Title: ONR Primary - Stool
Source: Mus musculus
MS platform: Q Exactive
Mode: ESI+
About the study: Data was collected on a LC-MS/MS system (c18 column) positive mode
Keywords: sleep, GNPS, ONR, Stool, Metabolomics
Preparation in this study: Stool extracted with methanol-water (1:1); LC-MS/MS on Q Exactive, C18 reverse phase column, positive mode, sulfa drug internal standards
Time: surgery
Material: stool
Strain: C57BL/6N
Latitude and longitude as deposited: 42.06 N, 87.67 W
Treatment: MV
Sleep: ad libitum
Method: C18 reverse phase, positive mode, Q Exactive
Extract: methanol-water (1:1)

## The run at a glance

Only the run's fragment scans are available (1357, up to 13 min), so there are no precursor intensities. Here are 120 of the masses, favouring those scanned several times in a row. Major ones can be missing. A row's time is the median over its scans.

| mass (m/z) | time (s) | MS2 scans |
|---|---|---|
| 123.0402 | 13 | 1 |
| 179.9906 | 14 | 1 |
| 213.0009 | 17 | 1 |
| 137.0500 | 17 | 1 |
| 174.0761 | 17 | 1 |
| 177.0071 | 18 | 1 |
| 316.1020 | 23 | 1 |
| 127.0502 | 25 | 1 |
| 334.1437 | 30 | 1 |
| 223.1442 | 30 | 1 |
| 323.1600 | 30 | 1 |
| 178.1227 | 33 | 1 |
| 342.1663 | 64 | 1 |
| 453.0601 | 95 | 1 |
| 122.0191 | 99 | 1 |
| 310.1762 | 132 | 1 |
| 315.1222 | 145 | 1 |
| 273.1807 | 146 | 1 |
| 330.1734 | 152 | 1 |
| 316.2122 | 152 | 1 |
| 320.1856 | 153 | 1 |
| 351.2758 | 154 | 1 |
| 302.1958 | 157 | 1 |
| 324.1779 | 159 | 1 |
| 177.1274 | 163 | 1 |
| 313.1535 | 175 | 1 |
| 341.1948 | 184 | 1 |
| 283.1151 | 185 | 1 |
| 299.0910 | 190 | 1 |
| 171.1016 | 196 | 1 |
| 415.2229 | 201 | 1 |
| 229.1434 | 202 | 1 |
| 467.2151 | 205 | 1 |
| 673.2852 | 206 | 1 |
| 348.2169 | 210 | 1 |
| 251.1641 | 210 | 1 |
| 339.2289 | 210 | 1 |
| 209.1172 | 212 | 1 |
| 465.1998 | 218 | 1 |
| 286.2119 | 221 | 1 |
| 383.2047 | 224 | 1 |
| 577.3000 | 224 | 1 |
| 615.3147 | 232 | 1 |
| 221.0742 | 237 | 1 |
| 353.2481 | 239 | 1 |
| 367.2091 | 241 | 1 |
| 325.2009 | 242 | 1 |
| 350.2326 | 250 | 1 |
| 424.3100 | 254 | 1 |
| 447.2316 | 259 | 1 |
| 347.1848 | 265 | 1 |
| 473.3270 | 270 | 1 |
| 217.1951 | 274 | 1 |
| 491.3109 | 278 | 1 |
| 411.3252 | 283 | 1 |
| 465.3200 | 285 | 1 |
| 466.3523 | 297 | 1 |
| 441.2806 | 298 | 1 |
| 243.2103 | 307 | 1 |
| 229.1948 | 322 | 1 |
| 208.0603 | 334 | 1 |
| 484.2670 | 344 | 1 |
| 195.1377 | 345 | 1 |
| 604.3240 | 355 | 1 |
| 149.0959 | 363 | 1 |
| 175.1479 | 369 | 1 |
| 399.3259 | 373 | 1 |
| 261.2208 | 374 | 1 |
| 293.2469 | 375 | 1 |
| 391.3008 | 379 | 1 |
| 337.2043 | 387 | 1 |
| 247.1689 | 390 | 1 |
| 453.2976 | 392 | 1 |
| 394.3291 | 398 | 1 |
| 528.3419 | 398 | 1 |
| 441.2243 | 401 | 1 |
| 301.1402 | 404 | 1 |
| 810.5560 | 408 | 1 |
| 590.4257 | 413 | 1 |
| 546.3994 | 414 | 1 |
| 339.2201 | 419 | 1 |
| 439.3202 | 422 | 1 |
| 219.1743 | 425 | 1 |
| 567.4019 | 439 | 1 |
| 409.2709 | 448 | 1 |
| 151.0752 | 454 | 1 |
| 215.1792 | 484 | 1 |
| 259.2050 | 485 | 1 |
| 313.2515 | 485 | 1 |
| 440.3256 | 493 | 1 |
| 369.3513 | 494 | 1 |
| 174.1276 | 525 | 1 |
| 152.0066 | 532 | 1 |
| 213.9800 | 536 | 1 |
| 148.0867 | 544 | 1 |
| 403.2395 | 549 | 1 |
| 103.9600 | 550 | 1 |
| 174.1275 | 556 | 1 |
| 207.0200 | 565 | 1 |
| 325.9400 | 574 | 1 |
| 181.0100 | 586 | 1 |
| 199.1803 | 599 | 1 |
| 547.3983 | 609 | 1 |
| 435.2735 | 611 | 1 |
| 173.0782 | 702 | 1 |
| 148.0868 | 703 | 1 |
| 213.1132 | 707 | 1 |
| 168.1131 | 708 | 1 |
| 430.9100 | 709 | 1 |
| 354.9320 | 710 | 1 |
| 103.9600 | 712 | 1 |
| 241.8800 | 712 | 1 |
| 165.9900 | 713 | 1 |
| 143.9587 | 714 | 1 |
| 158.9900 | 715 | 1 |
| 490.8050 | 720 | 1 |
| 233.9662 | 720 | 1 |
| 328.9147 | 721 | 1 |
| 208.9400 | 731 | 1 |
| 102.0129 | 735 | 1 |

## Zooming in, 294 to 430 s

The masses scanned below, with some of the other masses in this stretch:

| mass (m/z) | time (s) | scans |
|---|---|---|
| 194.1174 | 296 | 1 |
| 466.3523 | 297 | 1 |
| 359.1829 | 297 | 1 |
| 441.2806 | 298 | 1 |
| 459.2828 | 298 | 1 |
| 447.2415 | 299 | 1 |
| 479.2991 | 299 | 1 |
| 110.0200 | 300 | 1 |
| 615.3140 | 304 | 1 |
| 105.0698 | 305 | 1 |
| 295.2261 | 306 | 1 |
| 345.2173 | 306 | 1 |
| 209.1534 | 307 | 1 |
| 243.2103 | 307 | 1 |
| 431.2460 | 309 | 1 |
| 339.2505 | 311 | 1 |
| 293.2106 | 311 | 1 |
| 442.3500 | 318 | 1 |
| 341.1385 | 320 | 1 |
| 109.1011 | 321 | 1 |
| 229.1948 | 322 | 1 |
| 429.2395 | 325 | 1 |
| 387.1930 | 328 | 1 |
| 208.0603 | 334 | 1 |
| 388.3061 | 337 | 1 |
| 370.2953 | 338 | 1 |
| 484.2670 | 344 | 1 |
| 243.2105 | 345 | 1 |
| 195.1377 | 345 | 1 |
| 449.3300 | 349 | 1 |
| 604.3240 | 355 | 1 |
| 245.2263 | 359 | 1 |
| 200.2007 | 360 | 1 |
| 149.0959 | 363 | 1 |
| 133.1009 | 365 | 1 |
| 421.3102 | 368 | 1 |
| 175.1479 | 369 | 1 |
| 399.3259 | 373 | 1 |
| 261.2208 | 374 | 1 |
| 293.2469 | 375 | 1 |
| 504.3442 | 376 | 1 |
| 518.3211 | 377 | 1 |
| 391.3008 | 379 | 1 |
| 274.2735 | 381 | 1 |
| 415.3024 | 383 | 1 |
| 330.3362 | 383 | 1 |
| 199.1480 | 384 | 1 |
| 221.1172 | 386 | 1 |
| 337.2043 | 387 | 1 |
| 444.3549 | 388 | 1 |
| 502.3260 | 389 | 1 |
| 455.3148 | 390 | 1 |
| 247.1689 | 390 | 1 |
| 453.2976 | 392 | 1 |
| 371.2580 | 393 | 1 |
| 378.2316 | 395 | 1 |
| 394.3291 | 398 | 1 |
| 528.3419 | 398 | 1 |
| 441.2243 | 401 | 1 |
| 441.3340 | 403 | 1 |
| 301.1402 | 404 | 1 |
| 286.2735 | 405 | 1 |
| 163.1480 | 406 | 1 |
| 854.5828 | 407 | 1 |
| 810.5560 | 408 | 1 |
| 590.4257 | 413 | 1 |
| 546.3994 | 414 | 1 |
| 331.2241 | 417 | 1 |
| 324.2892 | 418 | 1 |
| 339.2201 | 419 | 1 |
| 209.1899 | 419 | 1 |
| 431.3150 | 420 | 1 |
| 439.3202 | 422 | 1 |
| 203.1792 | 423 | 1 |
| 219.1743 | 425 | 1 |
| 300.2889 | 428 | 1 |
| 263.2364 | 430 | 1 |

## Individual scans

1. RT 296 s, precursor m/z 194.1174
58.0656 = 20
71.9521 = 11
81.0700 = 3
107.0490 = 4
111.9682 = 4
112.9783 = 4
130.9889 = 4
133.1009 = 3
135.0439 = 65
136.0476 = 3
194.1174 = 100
Likely formula C11H16NO2 ([M]+, ion C11H16NO2+).
Peak assignments:
194.1174 = C11H16NO2+ (precursor)
135.0439 = C8H7O2+ (C3H9N lost)
133.1009 = C10H13+ (CH3NO2 lost)
107.0490 = C7H7O+ (C4H9NO lost)
81.0700 = C6H9+
58.0656 = C3H8N+
Possible structures for C11H16NO2 [M]+ (probability):
(4-carboxyphenyl)methyl-trimethylazanium, C[N+](C)(C)Cc1ccc(C(=O)O)cc1, p=48%
(3-carboxyphenyl)methyl-trimethylazanium, C[N+](C)(C)Cc1cccc(C(=O)O)c1, p=3%
not listed, p=49%

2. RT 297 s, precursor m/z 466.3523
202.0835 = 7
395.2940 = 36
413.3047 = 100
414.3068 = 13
Likely formula C27H44O5 ([M+NH4]+, ion C27H48NO5+). Likely class: Steroids and steroid derivatives.
Peak assignments:
413.3047 = C27H41O3+ (2 H2O + NH3 lost)
395.2940 = C27H39O2+
Possible structures for C27H44O5 [M+NH4]+ (probability):
7beta,12alpha-Dihydroxy-3-oxo-5beta-cholestan-26-oic acid, CC(CCCC(C)C1CCC2C3C(O)CC4CC(=O)CCC4(C)C3CC(O)C12C)C(=O)O, p=14%
not listed, p=86%

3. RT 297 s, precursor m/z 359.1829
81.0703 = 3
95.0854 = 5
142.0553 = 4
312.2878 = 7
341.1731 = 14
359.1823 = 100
Composition C19H28NaO5+; not identified further.
Peak assignments:
359.1823 = C19H28NaO5+ (precursor)
341.1731 = C19H26NaO4+ (H2O lost)
95.0854 = C7H11+
81.0703 = C6H9+

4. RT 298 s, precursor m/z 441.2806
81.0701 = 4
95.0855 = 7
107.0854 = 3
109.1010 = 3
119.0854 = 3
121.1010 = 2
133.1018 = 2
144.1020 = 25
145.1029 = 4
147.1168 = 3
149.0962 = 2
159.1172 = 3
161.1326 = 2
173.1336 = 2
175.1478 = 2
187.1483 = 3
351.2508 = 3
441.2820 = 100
Tentatively the lipid LPC 12:0 (C20H42NO7P, [M+H]+). The selected precursor is its M+1 isotope peak.

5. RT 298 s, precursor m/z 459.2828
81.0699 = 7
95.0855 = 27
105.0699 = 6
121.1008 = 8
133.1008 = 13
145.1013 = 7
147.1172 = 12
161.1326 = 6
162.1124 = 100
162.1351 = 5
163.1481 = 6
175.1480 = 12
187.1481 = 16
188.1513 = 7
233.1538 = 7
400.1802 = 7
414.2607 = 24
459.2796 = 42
Likely formula C24H40N2O5 ([M+Na]+, ion C24H40N2NaO5+). A better scan would help confirm this.
Peak assignments:
459.2796 = C24H40N2NaO5+ (precursor)
414.2607 = C23H37NNaO4+ (CH3NO lost)
233.1538 = C15H21O2+
187.1481 = C14H19+
175.1480 = C13H19+
163.1481 = C12H19+
162.1124 = C7H16NO3+
161.1326 = C12H17+
147.1172 = C11H15+
145.1013 = C11H13+
133.1008 = C10H13+
121.1008 = C9H13+
105.0699 = C8H9+
95.0855 = C7H11+
81.0699 = C6H9+

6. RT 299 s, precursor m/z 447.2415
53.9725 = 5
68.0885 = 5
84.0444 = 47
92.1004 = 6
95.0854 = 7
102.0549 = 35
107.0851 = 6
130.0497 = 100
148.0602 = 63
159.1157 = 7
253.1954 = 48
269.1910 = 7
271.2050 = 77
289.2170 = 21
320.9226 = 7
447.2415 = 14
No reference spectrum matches. No confident formula. Fragments with one fitting formula: 130.0497 C5H8NO3+, 107.0851 C8H11+, 102.0549 C4H8NO2+, 95.0854 C7H11+, 84.0444 C4H6NO+. Commonly read as 84.0444 (glutamate or glutamine fragment), though other structures fit.

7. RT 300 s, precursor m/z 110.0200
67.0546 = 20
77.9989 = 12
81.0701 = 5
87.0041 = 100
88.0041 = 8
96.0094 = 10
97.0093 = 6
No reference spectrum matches. No confident formula.

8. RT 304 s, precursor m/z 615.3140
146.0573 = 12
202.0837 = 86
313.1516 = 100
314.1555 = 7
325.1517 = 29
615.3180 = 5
Likely Urobilinogen, CCC1=C(C)C(Cc2[nH]c(Cc3[nH]c(CC4NC(=O)C(C)=C4CC)c(C)c3CCC(=O)O)c(CCC(=O)O)c2C)NC1=O (C33H44N4O6, [M+Na]+). Likely class: Tetrapyrroles and derivatives.
Peak assignments:
615.3180 = C33H44N4NaO6+ (precursor)
202.0837 = C10H13NNaO2+
146.0573 = C7H9NNaO+
Possible structures for C33H44N4O6 [M+Na]+ (probability):
Urobilinogen, CCC1=C(C)C(Cc2[nH]c(Cc3[nH]c(CC4NC(=O)C(C)=C4CC)c(C)c3CCC(=O)O)c(CCC(=O)O)c2C)NC1=O, p=74%
CCC1=C(C)C(Cc2[nH]c(Cc3[nH]c(CC4NC(=O)C(CC)=C4C)c(C)c3CCC(=O)O)c(CCC(=O)O)c2C)NC1=O, p=8%
not listed, p=18%

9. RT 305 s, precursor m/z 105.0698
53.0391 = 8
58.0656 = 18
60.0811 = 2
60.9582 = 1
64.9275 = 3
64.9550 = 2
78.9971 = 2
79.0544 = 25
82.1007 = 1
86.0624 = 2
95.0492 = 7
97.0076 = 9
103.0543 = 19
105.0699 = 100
Composition C8H9+; not identified further. A better scan would help confirm this.

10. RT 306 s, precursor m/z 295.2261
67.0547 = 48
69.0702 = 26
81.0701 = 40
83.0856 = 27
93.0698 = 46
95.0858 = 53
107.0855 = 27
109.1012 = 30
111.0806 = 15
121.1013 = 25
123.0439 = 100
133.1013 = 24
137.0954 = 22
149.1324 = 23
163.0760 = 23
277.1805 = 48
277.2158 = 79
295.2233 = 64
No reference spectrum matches. No confident formula. Precursor loses H2O to 277.2158. Fragments with one fitting formula: 149.1324 C11H17+, 133.1013 C10H13+, 123.0439 C7H7O2+, 121.1013 C9H13+, 111.0806 C7H11O+, 109.1012 C8H13+, 107.0855 C8H11+, 95.0858 C7H11+, 93.0698 C7H9+, 83.0856 C6H11+, 81.0701 C6H9+, 69.0702 C5H9+, 67.0547 C5H7+.

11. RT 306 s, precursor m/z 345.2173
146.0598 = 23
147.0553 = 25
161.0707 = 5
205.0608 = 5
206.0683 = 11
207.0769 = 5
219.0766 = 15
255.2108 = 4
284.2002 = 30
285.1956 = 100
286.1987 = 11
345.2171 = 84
Likely formula C20H28N2O3 ([M+H]+, ion C20H29N2O3+).
Peak assignments:
345.2171 = C20H29N2O3+ (precursor)
285.1956 = C18H25N2O+ (C2H4O2 lost)
284.2002 = C19H26NO+ (CH3NO2 lost)
255.2108 = C19H27+ (CH2N2O3 lost)
219.0766 = C11H11N2O3+
207.0769 = C10H11N2O3+
206.0683 = C10H10N2O3+•
205.0608 = C10H9N2O3+
161.0707 = C9H9N2O+
147.0553 = C8H7N2O+
146.0598 = C9H8NO+

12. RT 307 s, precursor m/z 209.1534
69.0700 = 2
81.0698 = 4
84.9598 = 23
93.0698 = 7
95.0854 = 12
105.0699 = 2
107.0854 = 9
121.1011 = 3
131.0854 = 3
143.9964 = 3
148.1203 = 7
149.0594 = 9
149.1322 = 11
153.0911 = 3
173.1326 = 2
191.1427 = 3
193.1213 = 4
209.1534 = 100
Composition C13H21O2+; not identified further.
Peak assignments:
209.1534 = C13H21O2+ (precursor)
193.1213 = C12H17O2+ (CH4 lost)
191.1427 = C13H19O+ (H2O lost)
173.1326 = C13H17+ (2 H2O lost)
153.0911 = C9H13O2+ (C4H8 lost)
149.1322 = C11H17+ (C2H4O2 lost)
131.0854 = C10H11+
121.1011 = C9H13+ (C4H8O2 lost)
107.0854 = C8H11+
105.0699 = C8H9+
95.0854 = C7H11+
93.0698 = C7H9+
81.0698 = C6H9+
69.0700 = C5H9+

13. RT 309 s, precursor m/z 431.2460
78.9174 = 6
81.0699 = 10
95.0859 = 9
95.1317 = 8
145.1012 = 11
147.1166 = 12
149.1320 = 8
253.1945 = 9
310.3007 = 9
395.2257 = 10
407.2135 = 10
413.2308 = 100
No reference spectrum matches. No confident formula. Fragments with one fitting formula: 149.1320 C11H17+, 147.1166 C11H15+, 145.1012 C11H13+, 95.0859 C7H11+, 81.0699 C6H9+.

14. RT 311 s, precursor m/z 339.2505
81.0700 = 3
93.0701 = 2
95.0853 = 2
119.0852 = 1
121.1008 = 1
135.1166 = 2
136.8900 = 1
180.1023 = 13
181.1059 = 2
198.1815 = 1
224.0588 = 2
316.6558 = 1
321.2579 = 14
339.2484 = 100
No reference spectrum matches. No confident formula. Fragments with one fitting formula: 135.1166 C10H15+, 121.1008 C9H13+, 119.0852 C9H11+, 95.0853 C7H11+, 93.0701 C7H9+, 81.0700 C6H9+.

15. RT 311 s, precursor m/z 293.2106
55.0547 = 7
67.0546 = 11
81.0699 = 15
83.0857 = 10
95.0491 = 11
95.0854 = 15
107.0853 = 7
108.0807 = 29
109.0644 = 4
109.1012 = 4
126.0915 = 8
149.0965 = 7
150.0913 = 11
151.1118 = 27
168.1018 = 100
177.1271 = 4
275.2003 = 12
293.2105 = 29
Composition C18H29O3+; not identified further. Some main peaks are unassigned, so the spectrum may be mixed.

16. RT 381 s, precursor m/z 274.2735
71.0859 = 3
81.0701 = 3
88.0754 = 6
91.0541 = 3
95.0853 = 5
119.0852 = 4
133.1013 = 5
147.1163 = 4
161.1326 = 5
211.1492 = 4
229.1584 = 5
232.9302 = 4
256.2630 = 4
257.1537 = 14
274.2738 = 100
Best ion formula, uncertain: C16H36NO2+.

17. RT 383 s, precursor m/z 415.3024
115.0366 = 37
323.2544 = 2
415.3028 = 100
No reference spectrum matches. Ranked ion formulas (unconfirmed): C21H44NaO6+, score 0.29.

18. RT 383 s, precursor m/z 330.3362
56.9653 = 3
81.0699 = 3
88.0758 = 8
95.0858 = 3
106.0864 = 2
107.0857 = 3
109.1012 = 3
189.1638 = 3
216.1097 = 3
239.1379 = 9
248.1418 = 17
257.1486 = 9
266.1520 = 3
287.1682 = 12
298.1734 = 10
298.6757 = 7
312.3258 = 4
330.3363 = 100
Best ion formula, uncertain: C20H44NO2+.

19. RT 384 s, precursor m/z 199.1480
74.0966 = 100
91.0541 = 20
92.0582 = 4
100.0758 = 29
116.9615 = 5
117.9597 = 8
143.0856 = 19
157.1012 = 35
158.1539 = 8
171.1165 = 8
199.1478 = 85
Best ion formula, uncertain: C15H19+.

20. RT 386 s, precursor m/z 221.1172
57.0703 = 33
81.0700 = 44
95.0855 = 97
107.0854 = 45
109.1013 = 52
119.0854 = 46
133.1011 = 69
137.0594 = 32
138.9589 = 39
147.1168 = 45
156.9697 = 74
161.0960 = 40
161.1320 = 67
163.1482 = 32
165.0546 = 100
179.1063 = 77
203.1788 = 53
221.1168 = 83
Likely formula C13H16O3 ([M+H]+, ion C13H17O3+).
Peak assignments:
221.1168 = C13H17O3+ (precursor)
179.1063 = C11H15O2+ (C2H2O lost)
165.0546 = C9H9O3+ (C4H8 lost)
161.0960 = C11H13O+ (C2H4O2 lost)
147.1168 = C11H15+ (C2H2O3 lost)
137.0594 = C8H9O2+ (C5H8O lost)
133.1011 = C10H13+ (C3H4O3 lost)
119.0854 = C9H11+
109.1013 = C8H13+
107.0854 = C8H11+
95.0855 = C7H11+
81.0700 = C6H9+
57.0703 = C4H9+

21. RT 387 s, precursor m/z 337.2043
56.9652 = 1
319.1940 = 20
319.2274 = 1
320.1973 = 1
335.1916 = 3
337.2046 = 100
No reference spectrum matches. Ranked ion formulas (unconfirmed): C16H33O5S+, score 0.20. Precursor loses H2O to 319.1940.

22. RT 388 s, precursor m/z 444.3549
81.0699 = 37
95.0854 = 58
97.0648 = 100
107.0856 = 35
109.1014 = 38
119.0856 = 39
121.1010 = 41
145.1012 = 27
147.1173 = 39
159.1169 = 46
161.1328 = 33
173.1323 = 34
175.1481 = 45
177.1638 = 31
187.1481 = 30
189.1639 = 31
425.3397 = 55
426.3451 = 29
Composition C29H47O3+; not identified further. The selected precursor is its M+1 isotope peak.

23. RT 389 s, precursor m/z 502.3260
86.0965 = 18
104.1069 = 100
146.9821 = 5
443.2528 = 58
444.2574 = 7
Likely formula C24H50NO6P ([M+Na]+, ion C24H50NNaO6P+). Likely class: Glycerophospholipids.
Peak assignments:
443.2528 = C21H41NaO6P+ (C3H9N lost)
146.9821 = C2H5NaO4P+
104.1069 = C5H14NO+
86.0965 = C5H12N+

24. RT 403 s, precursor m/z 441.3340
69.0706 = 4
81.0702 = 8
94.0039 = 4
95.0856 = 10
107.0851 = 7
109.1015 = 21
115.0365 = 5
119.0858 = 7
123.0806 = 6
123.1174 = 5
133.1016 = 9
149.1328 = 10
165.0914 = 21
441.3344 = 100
Best ion formula, uncertain: C27H46NaO3+.
Peak assignments:
441.3344 = C27H46NaO3+ (precursor)
165.0914 = C10H13O2+
149.1328 = C11H17+
133.1016 = C10H13+
123.1174 = C9H15+
123.0806 = C8H11O+
119.0858 = C9H11+
115.0365 = C3H8NaO3+
109.1015 = C8H13+
107.0851 = C8H11+
95.0856 = C7H11+
81.0702 = C6H9+
69.0706 = C5H9+

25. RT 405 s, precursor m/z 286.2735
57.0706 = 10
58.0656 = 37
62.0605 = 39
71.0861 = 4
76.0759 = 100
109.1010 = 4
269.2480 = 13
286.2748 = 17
Tentatively Pentadecanoyl Ethanolamide, CCCCCCCCCCCCCCC(=O)NCCO or a related isomer (C17H35NO2, [M+H]+). Likely class: Organonitrogen compounds.
Peak assignments:
286.2748 = C17H36NO2+ (precursor)
269.2480 = C17H33O2+ (NH3 lost)
109.1010 = C8H13+
76.0759 = C3H10NO+
71.0861 = C5H11+
62.0605 = C2H8NO+
58.0656 = C3H8N+
57.0706 = C4H9+
Possible structures for C17H35NO2 [M+H]+ (probability):
Pentadecanoyl Ethanolamide, CCCCCCCCCCCCCCC(=O)NCCO, p=18%
N-(2-hydroxypropyl)tetradecanamide, CCCCCCCCCCCCCC(=O)NCC(C)O, p=5%
not listed, p=77%

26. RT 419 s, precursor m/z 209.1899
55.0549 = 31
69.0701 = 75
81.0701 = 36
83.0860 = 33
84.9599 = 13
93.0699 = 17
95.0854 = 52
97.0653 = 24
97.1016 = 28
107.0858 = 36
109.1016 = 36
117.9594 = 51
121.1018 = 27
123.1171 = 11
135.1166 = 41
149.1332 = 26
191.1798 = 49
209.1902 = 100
Likely formula C14H26O2 ([M+H-H2O]+, ion C14H25O+). Likely class: Fatty Acyls.
Peak assignments:
209.1902 = C14H25O+ (precursor)
191.1798 = C14H23+ (H2O lost)
149.1332 = C11H17+ (C3H8O lost)
135.1166 = C10H15+ (C4H10O lost)
123.1171 = C9H15+ (C5H10O lost)
121.1018 = C9H13+ (C5H12O lost)
109.1016 = C8H13+
107.0858 = C8H11+
97.1016 = C7H13+
97.0653 = C6H9O+
95.0854 = C7H11+
93.0699 = C7H9+
83.0860 = C6H11+
81.0701 = C6H9+
69.0701 = C5H9+
55.0549 = C4H7+

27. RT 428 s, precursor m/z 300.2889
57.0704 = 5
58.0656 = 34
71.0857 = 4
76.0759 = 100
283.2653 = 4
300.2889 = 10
Tentatively N-(2-hydroxypropyl)pentadecanamide, CCCCCCCCCCCCCCC(=O)NCC(C)O or a related isomer (C18H37NO2, [M+H]+). Likely class: Fatty Acyls.
Peak assignments:
300.2889 = C18H38NO2+ (precursor)
76.0759 = C3H10NO+
71.0857 = C5H11+
58.0656 = C3H8N+
57.0704 = C4H9+

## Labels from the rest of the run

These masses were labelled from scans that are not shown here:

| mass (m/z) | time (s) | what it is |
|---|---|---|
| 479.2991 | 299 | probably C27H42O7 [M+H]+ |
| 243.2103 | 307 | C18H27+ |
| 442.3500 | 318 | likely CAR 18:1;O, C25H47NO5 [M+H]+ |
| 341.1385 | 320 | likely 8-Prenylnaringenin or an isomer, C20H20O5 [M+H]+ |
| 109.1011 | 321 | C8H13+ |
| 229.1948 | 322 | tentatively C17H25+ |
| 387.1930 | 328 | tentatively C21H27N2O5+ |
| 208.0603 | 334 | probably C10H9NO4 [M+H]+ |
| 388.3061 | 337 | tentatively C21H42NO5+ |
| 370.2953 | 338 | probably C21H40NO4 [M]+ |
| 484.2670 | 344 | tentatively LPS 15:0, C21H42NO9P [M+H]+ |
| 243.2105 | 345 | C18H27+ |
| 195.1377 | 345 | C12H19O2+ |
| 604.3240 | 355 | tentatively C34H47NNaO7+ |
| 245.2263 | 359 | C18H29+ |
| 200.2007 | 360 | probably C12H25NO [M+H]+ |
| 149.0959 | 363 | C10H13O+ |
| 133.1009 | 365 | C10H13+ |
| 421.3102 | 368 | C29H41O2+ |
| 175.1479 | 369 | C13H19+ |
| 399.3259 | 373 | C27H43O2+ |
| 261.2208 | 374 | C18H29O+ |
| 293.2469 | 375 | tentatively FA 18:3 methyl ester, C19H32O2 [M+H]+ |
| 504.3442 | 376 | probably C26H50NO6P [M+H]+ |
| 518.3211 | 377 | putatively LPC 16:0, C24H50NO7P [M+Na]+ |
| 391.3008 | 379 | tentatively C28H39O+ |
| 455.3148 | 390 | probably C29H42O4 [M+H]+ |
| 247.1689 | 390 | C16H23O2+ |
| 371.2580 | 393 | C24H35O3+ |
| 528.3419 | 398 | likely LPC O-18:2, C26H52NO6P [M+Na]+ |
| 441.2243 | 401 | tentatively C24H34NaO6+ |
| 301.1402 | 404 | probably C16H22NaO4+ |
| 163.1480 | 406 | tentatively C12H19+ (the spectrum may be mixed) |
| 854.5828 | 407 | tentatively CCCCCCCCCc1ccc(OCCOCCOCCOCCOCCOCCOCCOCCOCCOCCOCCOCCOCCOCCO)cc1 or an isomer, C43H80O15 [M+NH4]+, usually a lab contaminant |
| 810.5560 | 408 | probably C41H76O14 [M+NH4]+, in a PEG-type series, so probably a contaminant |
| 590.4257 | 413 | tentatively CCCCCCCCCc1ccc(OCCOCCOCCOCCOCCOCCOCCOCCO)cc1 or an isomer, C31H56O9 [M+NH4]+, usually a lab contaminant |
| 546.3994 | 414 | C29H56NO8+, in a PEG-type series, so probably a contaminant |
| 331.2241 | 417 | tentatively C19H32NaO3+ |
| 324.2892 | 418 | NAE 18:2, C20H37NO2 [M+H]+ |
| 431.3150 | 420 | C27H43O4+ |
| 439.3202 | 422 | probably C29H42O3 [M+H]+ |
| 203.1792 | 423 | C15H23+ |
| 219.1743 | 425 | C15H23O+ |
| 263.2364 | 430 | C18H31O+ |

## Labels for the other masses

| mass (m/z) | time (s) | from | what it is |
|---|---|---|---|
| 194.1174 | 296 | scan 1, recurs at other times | probably C11H16NO2 [M]+ (perhaps background, or a peak's tail) |
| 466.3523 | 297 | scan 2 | probably C27H44O5 [M+NH4]+ |
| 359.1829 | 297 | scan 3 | C19H28NaO5+ |
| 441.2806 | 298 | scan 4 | perhaps an isotope peak of C20H43NO7P+ |
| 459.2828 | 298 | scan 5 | probably C24H40N2O5 [M+Na]+ |
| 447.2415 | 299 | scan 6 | unknown |
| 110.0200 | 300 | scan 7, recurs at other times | unknown (perhaps background, or a peak's tail) |
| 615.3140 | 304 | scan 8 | likely Urobilinogen, C33H44N4O6 [M+Na]+ |
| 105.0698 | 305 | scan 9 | probably C8H9+ |
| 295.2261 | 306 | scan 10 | unknown |
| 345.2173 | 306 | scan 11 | probably C20H28N2O3 [M+H]+ |
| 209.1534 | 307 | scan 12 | C13H21O2+ |
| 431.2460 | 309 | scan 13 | unknown |
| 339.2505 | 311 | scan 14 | unknown |
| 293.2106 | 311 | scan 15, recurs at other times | probably C18H29O3+ (the spectrum may be mixed) (perhaps background, or a peak's tail) |
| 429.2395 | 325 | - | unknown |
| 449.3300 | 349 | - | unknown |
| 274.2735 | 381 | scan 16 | tentatively C16H36NO2+ |
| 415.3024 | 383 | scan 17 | unknown |
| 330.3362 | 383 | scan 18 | tentatively C20H44NO2+ |
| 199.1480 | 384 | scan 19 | tentatively C15H19+ |
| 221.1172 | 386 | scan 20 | probably C13H16O3 [M+H]+ |
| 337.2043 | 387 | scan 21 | unknown |
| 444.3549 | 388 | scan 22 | perhaps an isotope peak of C29H47O3+ |
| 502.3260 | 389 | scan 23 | probably C24H50NO6P [M+Na]+ |
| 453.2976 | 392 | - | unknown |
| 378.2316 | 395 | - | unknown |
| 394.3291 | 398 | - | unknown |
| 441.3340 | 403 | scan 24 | tentatively C27H46NaO3+ |
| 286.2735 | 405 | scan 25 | tentatively Pentadecanoyl Ethanolamide or an isomer, C17H35NO2 [M+H]+ |
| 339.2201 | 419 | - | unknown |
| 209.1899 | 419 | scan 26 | probably C14H26O2 [M+H-H2O]+ |
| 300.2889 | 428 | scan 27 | tentatively N-(2-hydroxypropyl)pentadecanamide or an isomer, C18H37NO2 [M+H]+ |